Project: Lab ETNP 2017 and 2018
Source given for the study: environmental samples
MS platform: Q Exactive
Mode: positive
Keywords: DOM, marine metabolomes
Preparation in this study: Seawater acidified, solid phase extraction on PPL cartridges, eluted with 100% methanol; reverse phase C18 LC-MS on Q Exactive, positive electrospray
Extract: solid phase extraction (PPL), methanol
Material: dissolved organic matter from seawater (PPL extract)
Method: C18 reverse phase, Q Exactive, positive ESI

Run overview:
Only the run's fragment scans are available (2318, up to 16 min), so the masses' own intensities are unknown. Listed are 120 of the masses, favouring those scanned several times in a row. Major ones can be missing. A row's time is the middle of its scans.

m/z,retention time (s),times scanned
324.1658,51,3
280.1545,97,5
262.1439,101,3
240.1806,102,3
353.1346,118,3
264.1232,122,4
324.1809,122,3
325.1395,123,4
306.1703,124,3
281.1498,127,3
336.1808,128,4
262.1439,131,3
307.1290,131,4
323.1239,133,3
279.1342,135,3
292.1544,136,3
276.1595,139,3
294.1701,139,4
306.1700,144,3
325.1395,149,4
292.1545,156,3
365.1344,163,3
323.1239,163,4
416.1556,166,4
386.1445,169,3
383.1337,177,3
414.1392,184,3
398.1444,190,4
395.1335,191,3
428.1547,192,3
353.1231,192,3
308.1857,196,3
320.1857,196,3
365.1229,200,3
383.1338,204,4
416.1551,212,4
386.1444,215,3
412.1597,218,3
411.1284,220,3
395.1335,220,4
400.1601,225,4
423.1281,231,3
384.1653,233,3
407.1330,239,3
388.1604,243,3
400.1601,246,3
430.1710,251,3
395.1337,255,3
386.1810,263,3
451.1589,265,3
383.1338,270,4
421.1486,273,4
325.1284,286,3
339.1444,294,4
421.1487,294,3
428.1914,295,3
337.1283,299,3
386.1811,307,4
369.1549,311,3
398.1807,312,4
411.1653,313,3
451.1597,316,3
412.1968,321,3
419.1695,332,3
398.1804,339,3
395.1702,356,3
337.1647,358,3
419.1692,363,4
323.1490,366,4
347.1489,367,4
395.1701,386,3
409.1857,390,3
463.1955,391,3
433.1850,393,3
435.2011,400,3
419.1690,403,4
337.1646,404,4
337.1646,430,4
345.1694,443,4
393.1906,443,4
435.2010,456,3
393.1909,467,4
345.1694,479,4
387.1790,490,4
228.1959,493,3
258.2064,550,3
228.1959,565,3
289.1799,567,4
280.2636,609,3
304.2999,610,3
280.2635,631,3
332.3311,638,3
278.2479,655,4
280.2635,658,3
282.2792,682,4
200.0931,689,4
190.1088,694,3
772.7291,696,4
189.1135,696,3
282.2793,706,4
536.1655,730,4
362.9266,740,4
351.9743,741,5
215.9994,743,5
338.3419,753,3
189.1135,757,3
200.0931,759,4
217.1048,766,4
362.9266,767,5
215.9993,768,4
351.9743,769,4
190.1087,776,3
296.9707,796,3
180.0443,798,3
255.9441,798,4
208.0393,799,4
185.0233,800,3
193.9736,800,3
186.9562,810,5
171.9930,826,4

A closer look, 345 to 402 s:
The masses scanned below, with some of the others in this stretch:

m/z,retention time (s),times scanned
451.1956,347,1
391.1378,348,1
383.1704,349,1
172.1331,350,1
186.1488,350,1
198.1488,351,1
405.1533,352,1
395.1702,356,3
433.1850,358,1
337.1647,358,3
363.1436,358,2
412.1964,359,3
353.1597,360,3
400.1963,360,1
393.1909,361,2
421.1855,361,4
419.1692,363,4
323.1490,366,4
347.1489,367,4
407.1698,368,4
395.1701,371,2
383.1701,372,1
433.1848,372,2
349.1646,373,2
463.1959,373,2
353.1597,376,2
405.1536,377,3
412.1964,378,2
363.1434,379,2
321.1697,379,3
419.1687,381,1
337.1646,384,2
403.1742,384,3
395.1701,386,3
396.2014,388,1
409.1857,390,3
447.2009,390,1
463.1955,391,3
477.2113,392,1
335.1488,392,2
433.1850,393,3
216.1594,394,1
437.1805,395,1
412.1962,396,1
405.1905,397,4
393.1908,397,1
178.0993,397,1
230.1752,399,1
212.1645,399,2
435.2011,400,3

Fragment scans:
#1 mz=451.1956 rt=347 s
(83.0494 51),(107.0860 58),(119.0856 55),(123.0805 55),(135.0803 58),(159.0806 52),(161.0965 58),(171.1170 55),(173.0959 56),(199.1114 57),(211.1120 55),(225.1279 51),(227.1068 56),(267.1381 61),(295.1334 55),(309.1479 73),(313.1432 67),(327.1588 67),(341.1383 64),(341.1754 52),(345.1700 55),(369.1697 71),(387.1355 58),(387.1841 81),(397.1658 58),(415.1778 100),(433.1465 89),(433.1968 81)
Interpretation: C23H31O9+; most likely C23H30O9 as [M+H]+. No structure assigned. This scan alone may not settle the call. Estimated probability 0.74.
Annotated peaks:
  83.0494 C5H7O+
  107.0860 C8H11+
  119.0856 C9H11+
  123.0805 C8H11O+
  135.0803 C9H11O+
  159.0806 C11H11O+
  161.0965 C11H13O+
  171.1170 C13H15+
  173.0959 C12H13O+
  199.1114 C14H15O+
  211.1120 C15H15O+
  225.1279 C16H17O+
  227.1068 C15H15O2+
  267.1381 C18H19O2+ (loss of C5H12O7)
  309.1479 C20H21O3+
  313.1432 C19H21O4+ (loss of C4H10O5)
  327.1588 C20H23O4+ (loss of C3H8O5)
  341.1383 C20H21O5+
  341.1754 C21H25O4+ (loss of C2H6O5)
  345.1700 C20H25O5+ (loss of C3H6O4)
  369.1697 C22H25O5+
  397.1658 C23H25O6+ (loss of 3 H2O)

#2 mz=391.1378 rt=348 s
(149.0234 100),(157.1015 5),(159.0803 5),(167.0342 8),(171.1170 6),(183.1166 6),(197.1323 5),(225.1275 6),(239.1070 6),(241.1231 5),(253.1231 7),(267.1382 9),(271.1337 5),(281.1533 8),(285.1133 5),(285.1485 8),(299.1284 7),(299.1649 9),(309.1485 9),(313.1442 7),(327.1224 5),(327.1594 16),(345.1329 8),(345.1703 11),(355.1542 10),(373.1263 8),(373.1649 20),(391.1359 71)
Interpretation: Candidate ion formulas, none certain: C20H23O8+, score 0.68. The first would be C20H22O8 as [M+H]+. Under C20H23O8+: fragment formulas: 345.1329 C19H21O6+, 327.1224 C19H19O5+, 313.1442 C19H21O4+, 299.1284 C18H19O4+, 285.1485 C18H21O3+, 285.1133 C17H17O4+, 271.1337 C17H19O3+, 267.1382 C18H19O2+, 253.1231 C17H17O2+, 241.1231 C16H17O2+, 239.1070 C16H15O2+, 225.1275 C16H17O+, 197.1323 C15H17+, 183.1166 C14H15+, 171.1170 C13H15+, 167.0342 C8H7O4+, 159.0803 C11H11O+, 157.1015 C12H13+, 149.0234 C8H5O3+.

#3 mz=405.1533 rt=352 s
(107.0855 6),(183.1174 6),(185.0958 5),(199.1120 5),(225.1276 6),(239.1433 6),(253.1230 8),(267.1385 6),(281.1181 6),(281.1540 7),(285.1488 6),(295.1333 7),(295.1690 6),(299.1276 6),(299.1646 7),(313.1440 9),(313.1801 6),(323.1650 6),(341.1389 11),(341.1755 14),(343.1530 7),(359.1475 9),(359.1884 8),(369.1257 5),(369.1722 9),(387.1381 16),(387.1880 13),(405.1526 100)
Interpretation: Reads as calcium adduct ion (CaC15H29N2O8+). Estimated probability 0.69.

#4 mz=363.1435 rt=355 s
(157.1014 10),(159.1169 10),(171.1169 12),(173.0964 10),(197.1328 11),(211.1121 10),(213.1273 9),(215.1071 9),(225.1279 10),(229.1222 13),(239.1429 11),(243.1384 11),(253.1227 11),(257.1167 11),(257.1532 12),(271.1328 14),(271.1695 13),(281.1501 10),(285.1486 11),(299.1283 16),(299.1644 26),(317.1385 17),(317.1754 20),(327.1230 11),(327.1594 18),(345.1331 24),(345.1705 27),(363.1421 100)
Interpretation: C19H23O7+; most likely C19H22O7 as [M+H]+. No structure assigned. Estimated probability 0.90.
Annotated peaks:
  157.1014 C12H13+
  159.1169 C12H15+
  171.1169 C13H15+ (loss of C6H8O7)
  173.0964 C12H13O+ (loss of C7H10O6)
  197.1328 C15H17+ (loss of C4H6O7)
  211.1121 C15H15O+ (loss of C4H8O6)
  213.1273 C15H17O+ (loss of C4H6O6)
  215.1071 C14H15O2+ (loss of C5H8O5)
  225.1279 C16H17O+ (loss of C3H6O6)
  229.1222 C15H17O2+ (loss of C4H6O5)
  239.1429 C17H19O+ (loss of C2H4O6)
  243.1384 C16H19O2+ (loss of C3H4O5)
  253.1227 C17H17O2+ (loss of C2H6O5)
  257.1167 C16H17O3+ (loss of C3H6O4)
  257.1532 C17H21O2+ (loss of C2H2O5)
  271.1328 C17H19O3+ (loss of C2H4O4)
  285.1486 C18H21O3+ (loss of CH2O4)
  299.1283 C18H19O4+ (loss of CH2O2 + H2O)
  317.1385 C18H21O5+ (loss of CH2O2)
  327.1230 C19H19O5+ (loss of 2 H2O)
  345.1331 C19H21O6+ (loss of H2O)
  363.1421 C19H23O7+ precursor

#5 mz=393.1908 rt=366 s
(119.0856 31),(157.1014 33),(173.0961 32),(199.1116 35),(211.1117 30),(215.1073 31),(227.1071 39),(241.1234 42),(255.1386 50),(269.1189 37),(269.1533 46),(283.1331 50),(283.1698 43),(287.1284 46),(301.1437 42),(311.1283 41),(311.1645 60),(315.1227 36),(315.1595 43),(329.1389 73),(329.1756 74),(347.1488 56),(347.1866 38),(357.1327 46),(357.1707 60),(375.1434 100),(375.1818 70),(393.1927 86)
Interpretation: C21H29O7+; most likely C21H28O7 as [M+H]+. No structure assigned. Estimated probability 0.90.
Annotated peaks:
  119.0856 C9H11+
  157.1014 C12H13+
  173.0961 C12H13O+
  199.1116 C14H15O+ (loss of C7H14O6)
  211.1117 C15H15O+ (loss of C6H14O6)
  215.1073 C14H15O2+ (loss of C7H14O5)
  227.1071 C15H15O2+ (loss of C6H14O5)
  241.1234 C16H17O2+ (loss of C5H12O5)
  255.1386 C17H19O2+ (loss of C4H10O5)
  269.1533 C18H21O2+ (loss of C3H8O5)
  283.1331 C18H19O3+
  283.1698 C19H23O2+ (loss of C2H6O5)
  287.1284 C17H19O4+ (loss of C4H10O3)
  301.1437 C18H21O4+ (loss of C3H8O3)
  311.1283 C19H19O4+
  311.1645 C20H23O3+
  315.1227 C18H19O5+
  315.1595 C19H23O4+ (loss of C2H6O3)
  329.1389 C19H21O5+
  329.1756 C20H25O4+ (loss of CH2O2 + H2O)
  347.1488 C19H23O6+ (loss of C2H6O)
  347.1866 C20H27O5+ (loss of CH2O2)
  357.1707 C21H25O5+ (loss of 2 H2O)
  393.1927 C21H29O7+ precursor

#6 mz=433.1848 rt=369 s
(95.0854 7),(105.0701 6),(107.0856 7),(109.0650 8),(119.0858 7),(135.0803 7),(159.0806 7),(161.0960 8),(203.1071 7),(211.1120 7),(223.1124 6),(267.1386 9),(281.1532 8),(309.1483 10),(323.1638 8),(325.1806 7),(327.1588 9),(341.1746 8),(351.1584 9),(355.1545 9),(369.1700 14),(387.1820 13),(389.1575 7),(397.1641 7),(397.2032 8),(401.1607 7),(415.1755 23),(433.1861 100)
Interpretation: Ion formula probably C23H29O8+. Estimated probability 0.72.
Annotated peaks:
  95.0854 C7H11+
  105.0701 C8H9+
  107.0856 C8H11+
  109.0650 C7H9O+
  119.0858 C9H11+
  135.0803 C9H11O+
  159.0806 C11H11O+
  161.0960 C11H13O+
  203.1071 C13H15O2+
  211.1120 C15H15O+
  223.1124 C16H15O+
  267.1386 C18H19O2+ (loss of C5H10O6)
  281.1532 C19H21O2+ (loss of C4H8O6)
  309.1483 C20H21O3+ (loss of C3H8O5)
  323.1638 C21H23O3+ (loss of C2H6O5)
  325.1806 C21H25O3+ (loss of C2H4O5)
  327.1588 C20H23O4+ (loss of C3H6O4)
  341.1746 C21H25O4+ (loss of C2H4O4)
  351.1584 C22H23O4+
  355.1545 C21H23O5+ (loss of C2H6O3)
  369.1700 C22H25O5+ (loss of CH2O2 + H2O)
  397.1641 C23H25O6+ (loss of 2 H2O)
  401.1607 C22H25O7+ (loss of CH4O)
  415.1755 C23H27O7+ (loss of H2O)
  433.1861 C23H29O8+ precursor

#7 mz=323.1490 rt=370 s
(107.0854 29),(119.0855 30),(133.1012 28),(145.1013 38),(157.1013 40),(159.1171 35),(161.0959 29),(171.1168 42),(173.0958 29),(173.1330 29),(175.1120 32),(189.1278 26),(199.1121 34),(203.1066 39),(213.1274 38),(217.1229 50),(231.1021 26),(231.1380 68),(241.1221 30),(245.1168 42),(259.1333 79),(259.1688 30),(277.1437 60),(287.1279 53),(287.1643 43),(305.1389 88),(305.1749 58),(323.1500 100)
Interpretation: C17H23O6+; most likely C17H22O6 as [M+H]+. No structure assigned. Estimated probability 0.91.
Annotated peaks:
  107.0854 C8H11+
  119.0855 C9H11+
  133.1012 C10H13+ (loss of C7H10O6)
  145.1013 C11H13+ (loss of C6H10O6)
  157.1013 C12H13+ (loss of C5H10O6)
  159.1171 C12H15+ (loss of C5H8O6)
  161.0959 C11H13O+ (loss of C6H10O5)
  171.1168 C13H15+ (loss of C4H8O6)
  173.0958 C12H13O+ (loss of C5H10O5)
  173.1330 C13H17+ (loss of C4H6O6)
  175.1120 C12H15O+ (loss of C5H8O5)
  189.1278 C13H17O+ (loss of C4H6O5)
  199.1121 C14H15O+ (loss of C3H8O5)
  203.1066 C13H15O2+ (loss of C4H8O4)
  213.1274 C15H17O+ (loss of C2H6O5)
  217.1229 C14H17O2+ (loss of C3H6O4)
  231.1021 C14H15O3+ (loss of C3H8O3)
  231.1380 C15H19O2+ (loss of C2H4O4)
  241.1221 C16H17O2+
  245.1168 C15H17O3+ (loss of C2H6O3)
  259.1333 C16H19O3+ (loss of CH2O2 + H2O)
  277.1437 C16H21O4+ (loss of CH2O2)
  287.1279 C17H19O4+ (loss of 2 H2O)
  305.1389 C17H21O5+ (loss of H2O)
  323.1500 C17H23O6+ precursor

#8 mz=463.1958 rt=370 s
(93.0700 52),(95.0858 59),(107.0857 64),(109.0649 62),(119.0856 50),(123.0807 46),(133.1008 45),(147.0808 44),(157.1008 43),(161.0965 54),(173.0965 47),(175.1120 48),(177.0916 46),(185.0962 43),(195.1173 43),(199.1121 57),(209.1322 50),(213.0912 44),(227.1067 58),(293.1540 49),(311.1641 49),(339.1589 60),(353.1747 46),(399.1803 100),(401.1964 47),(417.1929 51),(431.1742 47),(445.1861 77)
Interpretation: C24H31O9+; most likely C24H30O9 as [M+H]+. No structure assigned. Estimated probability 0.84.
Annotated peaks:
  93.0700 C7H9+
  95.0858 C7H11+
  107.0857 C8H11+
  109.0649 C7H9O+
  119.0856 C9H11+
  123.0807 C8H11O+
  133.1008 C10H13+
  147.0808 C10H11O+
  157.1008 C12H13+
  161.0965 C11H13O+
  173.0965 C12H13O+
  175.1120 C12H15O+
  177.0916 C11H13O2+
  185.0962 C13H13O+
  195.1173 C15H15+
  199.1121 C14H15O+
  209.1322 C16H17+
  213.0912 C14H13O2+
  227.1067 C15H15O2+
  293.1540 C20H21O2+ (loss of C4H10O7)
  311.1641 C20H23O3+ (loss of C4H8O6)
  339.1589 C21H23O4+ (loss of C3H8O5)
  353.1747 C22H25O4+ (loss of C2H6O5)
  399.1803 C23H27O6+ (loss of CH2O2 + H2O)
  401.1964 C23H29O6+ (loss of CH2O3)
  445.1861 C24H29O8+ (loss of H2O)

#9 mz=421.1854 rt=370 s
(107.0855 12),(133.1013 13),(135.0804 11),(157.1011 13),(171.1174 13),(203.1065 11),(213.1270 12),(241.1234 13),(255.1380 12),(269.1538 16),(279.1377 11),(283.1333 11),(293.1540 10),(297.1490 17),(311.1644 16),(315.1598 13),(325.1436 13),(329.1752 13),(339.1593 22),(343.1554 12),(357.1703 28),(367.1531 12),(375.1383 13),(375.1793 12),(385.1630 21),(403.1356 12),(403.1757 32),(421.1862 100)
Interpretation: C22H29O8+; most likely C22H28O8 as [M+H]+. No structure assigned. Estimated probability 0.87.
Annotated peaks:
  107.0855 C8H11+
  133.1013 C10H13+
  135.0804 C9H11O+
  157.1011 C12H13+
  171.1174 C13H15+
  203.1065 C13H15O2+
  213.1270 C15H17O+
  241.1234 C16H17O2+ (loss of C6H12O6)
  255.1380 C17H19O2+ (loss of C5H10O6)
  269.1538 C18H21O2+ (loss of C4H8O6)
  279.1377 C19H19O2+
  283.1333 C18H19O3+ (loss of C4H10O5)
  293.1540 C20H21O2+
  297.1490 C19H21O3+ (loss of C3H8O5)
  311.1644 C20H23O3+ (loss of C2H6O5)
  315.1598 C19H23O4+ (loss of C3H6O4)
  325.1436 C20H21O4+
  329.1752 C20H25O4+ (loss of C2H4O4)
  339.1593 C21H23O4+
  357.1703 C21H25O5+ (loss of CH2O2 + H2O)
  367.1531 C22H23O5+ (loss of 3 H2O)
  375.1793 C21H27O6+ (loss of CH2O2)
  403.1757 C22H27O7+ (loss of H2O)
  421.1862 C22H29O8+ precursor

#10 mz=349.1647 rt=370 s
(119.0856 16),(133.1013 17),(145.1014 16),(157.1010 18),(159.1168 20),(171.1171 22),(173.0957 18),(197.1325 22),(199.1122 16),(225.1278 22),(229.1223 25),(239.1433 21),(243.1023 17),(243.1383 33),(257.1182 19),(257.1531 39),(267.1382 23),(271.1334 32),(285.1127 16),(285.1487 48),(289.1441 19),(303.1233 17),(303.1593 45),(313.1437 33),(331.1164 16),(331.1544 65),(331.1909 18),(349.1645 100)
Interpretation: The ion is C19H25O6+. Estimated probability 1.00.
Annotated peaks:
  119.0856 C9H11+
  133.1013 C10H13+
  145.1014 C11H13+
  157.1010 C12H13+ (loss of C7H12O6)
  159.1168 C12H15+ (loss of C7H10O6)
  171.1171 C13H15+ (loss of C6H10O6)
  173.0957 C12H13O+ (loss of C7H12O5)
  197.1325 C15H17+ (loss of C4H8O6)
  199.1122 C14H15O+ (loss of C5H10O5)
  225.1278 C16H17O+ (loss of C3H8O5)
  229.1223 C15H17O2+ (loss of C4H8O4)
  239.1433 C17H19O+ (loss of C2H6O5)
  243.1023 C15H15O3+ (loss of C4H10O3)
  243.1383 C16H19O2+ (loss of C3H6O4)
  257.1182 C16H17O3+ (loss of C3H8O3)
  257.1531 C17H21O2+ (loss of C2H4O4)
  267.1382 C18H19O2+
  271.1334 C17H19O3+ (loss of C2H6O3)
  285.1127 C17H17O4+
  285.1487 C18H21O3+ (loss of CH2O2 + H2O)
  289.1441 C17H21O4+ (loss of C2H4O2)
  303.1233 C17H19O5+ (loss of C2H6O)
  303.1593 C18H23O4+ (loss of CH2O2)
  313.1437 C19H21O4+ (loss of 2 H2O)
  331.1544 C19H23O5+ (loss of H2O)
  349.1645 C19H25O6+ precursor

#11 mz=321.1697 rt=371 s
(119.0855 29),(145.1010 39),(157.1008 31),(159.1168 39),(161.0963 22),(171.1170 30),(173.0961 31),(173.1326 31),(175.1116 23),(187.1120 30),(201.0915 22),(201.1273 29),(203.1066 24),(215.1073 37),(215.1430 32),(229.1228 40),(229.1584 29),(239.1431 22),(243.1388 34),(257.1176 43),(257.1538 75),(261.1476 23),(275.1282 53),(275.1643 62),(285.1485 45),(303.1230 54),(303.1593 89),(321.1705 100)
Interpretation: C18H25O5+; most likely C18H24O5 as [M+H]+. No structure assigned. Estimated probability 0.88.
Annotated peaks:
  119.0855 C9H11+
  145.1010 C11H13+ (loss of C7H12O5)
  157.1008 C12H13+ (loss of C6H12O5)
  159.1168 C12H15+ (loss of C6H10O5)
  161.0963 C11H13O+ (loss of C7H12O4)
  171.1170 C13H15+ (loss of C5H10O5)
  173.0961 C12H13O+ (loss of C6H12O4)
  173.1326 C13H17+ (loss of C5H8O5)
  175.1116 C12H15O+ (loss of C6H10O4)
  187.1120 C13H15O+ (loss of C5H10O4)
  201.0915 C13H13O2+ (loss of C5H12O3)
  201.1273 C14H17O+ (loss of C4H8O4)
  203.1066 C13H15O2+ (loss of C5H10O3)
  215.1073 C14H15O2+ (loss of C4H10O3)
  215.1430 C15H19O+ (loss of C3H6O4)
  229.1228 C15H17O2+ (loss of C3H8O3)
  229.1584 C16H21O+ (loss of C2H4O4)
  239.1431 C17H19O+
  243.1388 C16H19O2+ (loss of C2H6O3)
  257.1176 C16H17O3+
  257.1538 C17H21O2+ (loss of CH2O2 + H2O)
  275.1282 C16H19O4+ (loss of C2H6O)
  275.1643 C17H23O3+ (loss of CH2O2)
  285.1485 C18H21O3+ (loss of 2 H2O)
  303.1593 C18H23O4+ (loss of H2O)
  321.1705 C18H25O5+ precursor

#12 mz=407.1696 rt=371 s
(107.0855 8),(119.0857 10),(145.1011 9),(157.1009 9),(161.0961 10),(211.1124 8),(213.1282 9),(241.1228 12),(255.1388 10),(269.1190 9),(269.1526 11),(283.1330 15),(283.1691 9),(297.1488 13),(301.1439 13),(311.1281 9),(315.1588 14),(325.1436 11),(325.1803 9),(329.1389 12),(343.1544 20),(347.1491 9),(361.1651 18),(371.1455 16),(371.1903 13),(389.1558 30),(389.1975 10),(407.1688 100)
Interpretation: C21H27O8+; most likely C21H26O8 as [M+H]+. No structure assigned. Estimated probability 0.84.
Annotated peaks:
  107.0855 C8H11+
  119.0857 C9H11+
  145.1011 C11H13+
  157.1009 C12H13+
  161.0961 C11H13O+
  211.1124 C15H15O+ (loss of C6H12O7)
  213.1282 C15H17O+ (loss of C6H10O7)
  241.1228 C16H17O2+ (loss of C5H10O6)
  255.1388 C17H19O2+ (loss of C4H8O6)
  283.1330 C18H19O3+ (loss of C3H8O5)
  283.1691 C19H23O2+ (loss of C2H4O6)
  297.1488 C19H21O3+ (loss of C2H6O5)
  301.1439 C18H21O4+ (loss of C3H6O4)
  311.1281 C19H19O4+
  315.1588 C19H23O4+ (loss of C2H4O4)
  325.1436 C20H21O4+
  329.1389 C19H21O5+ (loss of C2H6O3)
  343.1544 C20H23O5+ (loss of CH2O2 + H2O)
  347.1491 C19H23O6+ (loss of C2H4O2)
  361.1651 C20H25O6+ (loss of CH2O2)
  407.1688 C21H27O8+ precursor

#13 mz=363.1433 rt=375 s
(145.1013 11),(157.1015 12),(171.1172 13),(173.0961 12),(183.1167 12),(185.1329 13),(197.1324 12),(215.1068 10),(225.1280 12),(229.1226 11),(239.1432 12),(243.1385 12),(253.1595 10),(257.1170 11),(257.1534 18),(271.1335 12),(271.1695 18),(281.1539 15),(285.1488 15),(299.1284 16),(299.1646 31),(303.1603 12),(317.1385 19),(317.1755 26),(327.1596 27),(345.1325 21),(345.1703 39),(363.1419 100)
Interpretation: Losses from the precursor: H2O to 345.1325, CH2O2 to 317.1385, CH2O2 + H2O to 299.1284. Small ions: 171.1172 C13H15+, 157.1015 C12H13+, 145.1013 C11H13+.

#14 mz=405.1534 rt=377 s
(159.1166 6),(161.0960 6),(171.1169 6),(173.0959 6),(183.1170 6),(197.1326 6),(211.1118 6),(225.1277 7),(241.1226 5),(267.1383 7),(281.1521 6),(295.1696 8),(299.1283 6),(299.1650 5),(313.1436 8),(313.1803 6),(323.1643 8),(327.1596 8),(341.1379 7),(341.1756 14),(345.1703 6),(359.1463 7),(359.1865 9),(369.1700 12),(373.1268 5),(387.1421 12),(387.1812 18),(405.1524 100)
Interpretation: The ion is C21H25O8+. This scan alone may not settle the call. Estimated probability 0.92.
Annotated peaks:
  159.1166 C12H15+
  161.0960 C11H13O+
  171.1169 C13H15+
  173.0959 C12H13O+
  183.1170 C14H15+
  197.1326 C15H17+
  211.1118 C15H15O+ (loss of C6H10O7)
  225.1277 C16H17O+ (loss of C5H8O7)
  241.1226 C16H17O2+ (loss of C5H8O6)
  267.1383 C18H19O2+ (loss of C3H6O6)
  299.1283 C18H19O4+ (loss of C3H6O4)
  299.1650 C19H23O3+ (loss of C2H2O5)
  313.1436 C19H21O4+ (loss of C2H4O4)
  327.1596 C20H23O4+ (loss of CH2O4)
  341.1379 C20H21O5+ (loss of CH2O2 + H2O)
  405.1524 C21H25O8+ precursor

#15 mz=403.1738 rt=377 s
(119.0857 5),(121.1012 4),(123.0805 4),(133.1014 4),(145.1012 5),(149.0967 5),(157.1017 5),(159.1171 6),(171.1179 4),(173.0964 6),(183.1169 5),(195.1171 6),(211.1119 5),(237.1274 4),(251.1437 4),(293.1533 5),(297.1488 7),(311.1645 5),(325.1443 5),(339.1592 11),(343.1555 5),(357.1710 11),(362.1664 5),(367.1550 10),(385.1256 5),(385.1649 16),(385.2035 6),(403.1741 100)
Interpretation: Ion formula probably C22H27O7+. This scan alone may not settle the call. Estimated probability 0.89.
Annotated peaks:
  119.0857 C9H11+
  121.1012 C9H13+
  123.0805 C8H11O+
  133.1014 C10H13+
  145.1012 C11H13+
  149.0967 C10H13O+
  157.1017 C12H13+
  159.1171 C12H15+
  171.1179 C13H15+
  173.0964 C12H13O+
  183.1169 C14H15+
  195.1171 C15H15+
  211.1119 C15H15O+ (loss of C7H12O6)
  237.1274 C17H17O+ (loss of C5H10O6)
  251.1437 C18H19O+ (loss of C4H8O6)
  293.1533 C20H21O2+ (loss of C2H6O5)
  297.1488 C19H21O3+ (loss of C3H6O4)
  311.1645 C20H23O3+ (loss of C2H4O4)
  325.1443 C20H21O4+ (loss of C2H6O3)
  339.1592 C21H23O4+ (loss of CH2O2 + H2O)
  357.1710 C21H25O5+ (loss of CH2O2)
  367.1550 C22H23O5+ (loss of 2 H2O)
  385.1649 C22H25O6+ (loss of H2O)
  403.1741 C22H27O7+ precursor

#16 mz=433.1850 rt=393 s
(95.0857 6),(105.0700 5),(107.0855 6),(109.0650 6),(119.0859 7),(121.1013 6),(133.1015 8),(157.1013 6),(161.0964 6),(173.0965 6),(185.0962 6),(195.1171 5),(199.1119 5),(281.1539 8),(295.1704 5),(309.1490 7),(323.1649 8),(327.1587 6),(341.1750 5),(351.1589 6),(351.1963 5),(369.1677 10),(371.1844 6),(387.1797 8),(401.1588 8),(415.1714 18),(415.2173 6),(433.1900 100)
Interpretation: Losses from the precursor: CH4O to 401.1588, CH2O2 to 387.1797. Small ions: 157.1013 C12H13+, 133.1015 C10H13+, 121.1013 C9H13+, 119.0859 C9H11+, 109.0650 C7H9O+, 107.0855 C8H11+, 105.0700 C8H9+, 95.0857 C7H11+.

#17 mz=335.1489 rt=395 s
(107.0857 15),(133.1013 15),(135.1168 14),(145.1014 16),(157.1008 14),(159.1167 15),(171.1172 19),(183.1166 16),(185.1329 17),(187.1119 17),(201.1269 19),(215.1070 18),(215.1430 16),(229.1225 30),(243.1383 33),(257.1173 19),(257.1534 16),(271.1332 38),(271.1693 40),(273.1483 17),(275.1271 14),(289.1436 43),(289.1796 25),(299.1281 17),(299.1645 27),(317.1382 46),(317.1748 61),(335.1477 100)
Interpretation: C18H23O6+; most likely C18H22O6 as [M+H]+. No structure assigned. Estimated probability 0.74.
Annotated peaks:
  107.0857 C8H11+
  133.1013 C10H13+
  135.1168 C10H15+
  145.1014 C11H13+ (loss of C7H10O6)
  157.1008 C12H13+ (loss of C6H10O6)
  159.1167 C12H15+ (loss of C6H8O6)
  171.1172 C13H15+ (loss of C5H8O6)
  183.1166 C14H15+ (loss of C4H8O6)
  185.1329 C14H17+ (loss of C4H6O6)
  187.1119 C13H15O+ (loss of C5H8O5)
  201.1269 C14H17O+ (loss of C4H6O5)
  215.1070 C14H15O2+ (loss of C4H8O4)
  215.1430 C15H19O+ (loss of C3H4O5)
  229.1225 C15H17O2+ (loss of C3H6O4)
  243.1383 C16H19O2+ (loss of C2H4O4)
  257.1173 C16H17O3+ (loss of C2H6O3)
  257.1534 C17H21O2+ (loss of CH2O4)
  271.1332 C17H19O3+ (loss of CH2O2 + H2O)
  273.1483 C17H21O3+ (loss of CH2O3)
  275.1271 C16H19O4+ (loss of C2H4O2)
  289.1436 C17H21O4+ (loss of CH2O2)
  299.1281 C18H19O4+ (loss of 2 H2O)
  317.1382 C18H21O5+ (loss of H2O)
  335.1477 C18H23O6+ precursor

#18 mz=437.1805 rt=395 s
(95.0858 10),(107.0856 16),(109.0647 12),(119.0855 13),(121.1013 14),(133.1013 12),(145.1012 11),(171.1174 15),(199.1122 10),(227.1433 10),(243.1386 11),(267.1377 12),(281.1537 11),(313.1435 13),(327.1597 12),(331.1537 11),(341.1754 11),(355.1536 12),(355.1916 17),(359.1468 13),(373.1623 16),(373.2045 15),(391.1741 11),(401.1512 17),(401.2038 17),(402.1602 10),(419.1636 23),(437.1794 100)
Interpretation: Ion formula probably C22H29O9+. Estimated probability 0.60.
Annotated peaks:
  95.0858 C7H11+
  107.0856 C8H11+
  109.0647 C7H9O+
  119.0855 C9H11+
  121.1013 C9H13+
  133.1013 C10H13+
  145.1012 C11H13+
  171.1174 C13H15+
  199.1122 C14H15O+
  227.1433 C16H19O+
  243.1386 C16H19O2+ (loss of C6H10O7)
  267.1377 C18H19O2+ (loss of C4H10O7)
  281.1537 C19H21O2+ (loss of C3H8O7)
  313.1435 C19H21O4+ (loss of C3H8O5)
  327.1597 C20H23O4+ (loss of C2H6O5)
  331.1537 C19H23O5+ (loss of C3H6O4)
  341.1754 C21H25O4+ (loss of CH4O5)
  355.1536 C21H23O5+
  437.1794 C22H29O9+ precursor
Possible structures for C22H28O9 [M+H]+ (probability):
  holocanthone, CC(=O)OC1C(=O)OC2CC3C(C)=CC(=O)C(O)C3(C)C3C4(O)OCC23C1C(C)C4O 20%
  something else 80%

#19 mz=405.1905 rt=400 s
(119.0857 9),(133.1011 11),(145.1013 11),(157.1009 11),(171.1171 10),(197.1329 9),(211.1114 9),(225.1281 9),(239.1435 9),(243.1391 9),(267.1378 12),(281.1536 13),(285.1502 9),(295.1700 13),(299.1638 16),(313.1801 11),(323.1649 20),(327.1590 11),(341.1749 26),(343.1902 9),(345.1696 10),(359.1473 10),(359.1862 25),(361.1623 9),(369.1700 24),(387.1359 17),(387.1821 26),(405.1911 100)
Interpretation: C22H29O7+; most likely C22H28O7 as [M+H]+. No structure assigned. Estimated probability 0.83.
Annotated peaks:
  119.0857 C9H11+
  133.1011 C10H13+
  145.1013 C11H13+
  157.1009 C12H13+
  171.1171 C13H15+
  197.1329 C15H17+
  211.1114 C15H15O+ (loss of C7H14O6)
  225.1281 C16H17O+ (loss of C6H12O6)
  239.1435 C17H19O+ (loss of C5H10O6)
  243.1391 C16H19O2+ (loss of C6H10O5)
  267.1378 C18H19O2+ (loss of C4H10O5)
  281.1536 C19H21O2+ (loss of C3H8O5)
  295.1700 C20H23O2+ (loss of C2H6O5)
  299.1638 C19H23O3+ (loss of C3H6O4)
  313.1801 C20H25O3+ (loss of C2H4O4)
  323.1649 C21H23O3+
  327.1590 C20H23O4+ (loss of C2H6O3)
  341.1749 C21H25O4+ (loss of CH2O2 + H2O)
  343.1902 C21H27O4+ (loss of CH2O3)
  345.1696 C20H25O5+ (loss of C2H4O2)
  359.1862 C21H27O5+ (loss of CH2O2)
  369.1700 C22H25O5+ (loss of 2 H2O)
  405.1911 C22H29O7+ precursor

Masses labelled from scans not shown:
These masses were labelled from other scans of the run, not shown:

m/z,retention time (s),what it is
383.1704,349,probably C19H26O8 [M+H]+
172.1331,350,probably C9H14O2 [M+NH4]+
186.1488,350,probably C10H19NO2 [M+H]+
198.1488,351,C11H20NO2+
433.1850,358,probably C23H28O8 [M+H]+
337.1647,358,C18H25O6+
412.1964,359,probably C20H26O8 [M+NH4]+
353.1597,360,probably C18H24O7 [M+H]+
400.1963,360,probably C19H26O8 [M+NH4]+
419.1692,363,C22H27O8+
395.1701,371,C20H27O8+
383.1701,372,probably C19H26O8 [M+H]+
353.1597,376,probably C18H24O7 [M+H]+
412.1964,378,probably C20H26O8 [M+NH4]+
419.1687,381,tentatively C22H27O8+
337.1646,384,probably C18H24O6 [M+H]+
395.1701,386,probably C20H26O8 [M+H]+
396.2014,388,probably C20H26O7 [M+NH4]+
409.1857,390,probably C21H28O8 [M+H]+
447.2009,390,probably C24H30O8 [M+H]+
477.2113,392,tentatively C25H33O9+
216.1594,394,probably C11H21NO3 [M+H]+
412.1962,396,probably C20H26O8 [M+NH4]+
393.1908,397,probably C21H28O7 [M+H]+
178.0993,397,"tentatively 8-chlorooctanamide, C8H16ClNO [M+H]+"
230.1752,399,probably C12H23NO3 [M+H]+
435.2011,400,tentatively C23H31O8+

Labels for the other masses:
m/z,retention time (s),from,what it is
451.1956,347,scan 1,probably C23H30O9 [M+H]+
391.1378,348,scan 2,unassigned
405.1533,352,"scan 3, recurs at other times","probably a calcium adduct ion (perhaps background, or a peak's tail)"
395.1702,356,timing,probably [M+H]+ of the molecule that gives 412.1964 (C20H26O8)
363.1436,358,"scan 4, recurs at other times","probably C19H22O7 [M+H]+ (perhaps background, or a peak's tail)"
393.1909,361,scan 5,probably C21H28O7 [M+H]+
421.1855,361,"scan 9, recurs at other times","probably C22H28O8 [M+H]+ (perhaps background, or a peak's tail)"
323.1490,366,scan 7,probably C17H22O6 [M+H]+
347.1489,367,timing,probably [M+H-2H2O]+ of the molecule that gives 383.1701 (C19H26O8)
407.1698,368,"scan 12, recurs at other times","probably C21H26O8 [M+H]+ (perhaps background, or a peak's tail)"
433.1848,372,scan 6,tentatively C23H29O8+
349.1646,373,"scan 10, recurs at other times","C19H25O6+ (perhaps background, or a peak's tail)"
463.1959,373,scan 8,probably C24H30O9 [M+H]+
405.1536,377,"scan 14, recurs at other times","probably C21H25O8+ (perhaps background, or a peak's tail)"
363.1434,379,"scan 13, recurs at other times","unassigned (perhaps background, or a peak's tail)"
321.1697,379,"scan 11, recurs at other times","probably C18H24O5 [M+H]+ (perhaps background, or a peak's tail)"
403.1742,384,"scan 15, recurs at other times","tentatively C22H27O7+ (perhaps background, or a peak's tail)"
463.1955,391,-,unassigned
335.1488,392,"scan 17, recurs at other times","probably C18H22O6 [M+H]+ (perhaps background, or a peak's tail)"
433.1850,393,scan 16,unassigned
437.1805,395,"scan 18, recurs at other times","tentatively C22H29O9+ (perhaps background, or a peak's tail)"
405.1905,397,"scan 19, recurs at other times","probably C22H28O7 [M+H]+ (perhaps background, or a peak's tail)"
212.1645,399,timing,probably [M+H-H2O]+ of the molecule that gives 230.1752 (C12H23NO3)

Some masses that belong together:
- At 359 s, 2 masses probably come from one molecule, C20H26O8: 412.1964 [M+NH4]+ and 395.1702 [M+H]+.
- At 372 s, 2 masses probably come from one molecule, C19H26O8: 383.1701 [M+H]+ and 347.1489 [M+H-2H2O]+.
- At 399 s, 2 masses probably come from one molecule, C12H23NO3: 230.1752 [M+H]+ and 212.1645 [M+H-H2O]+.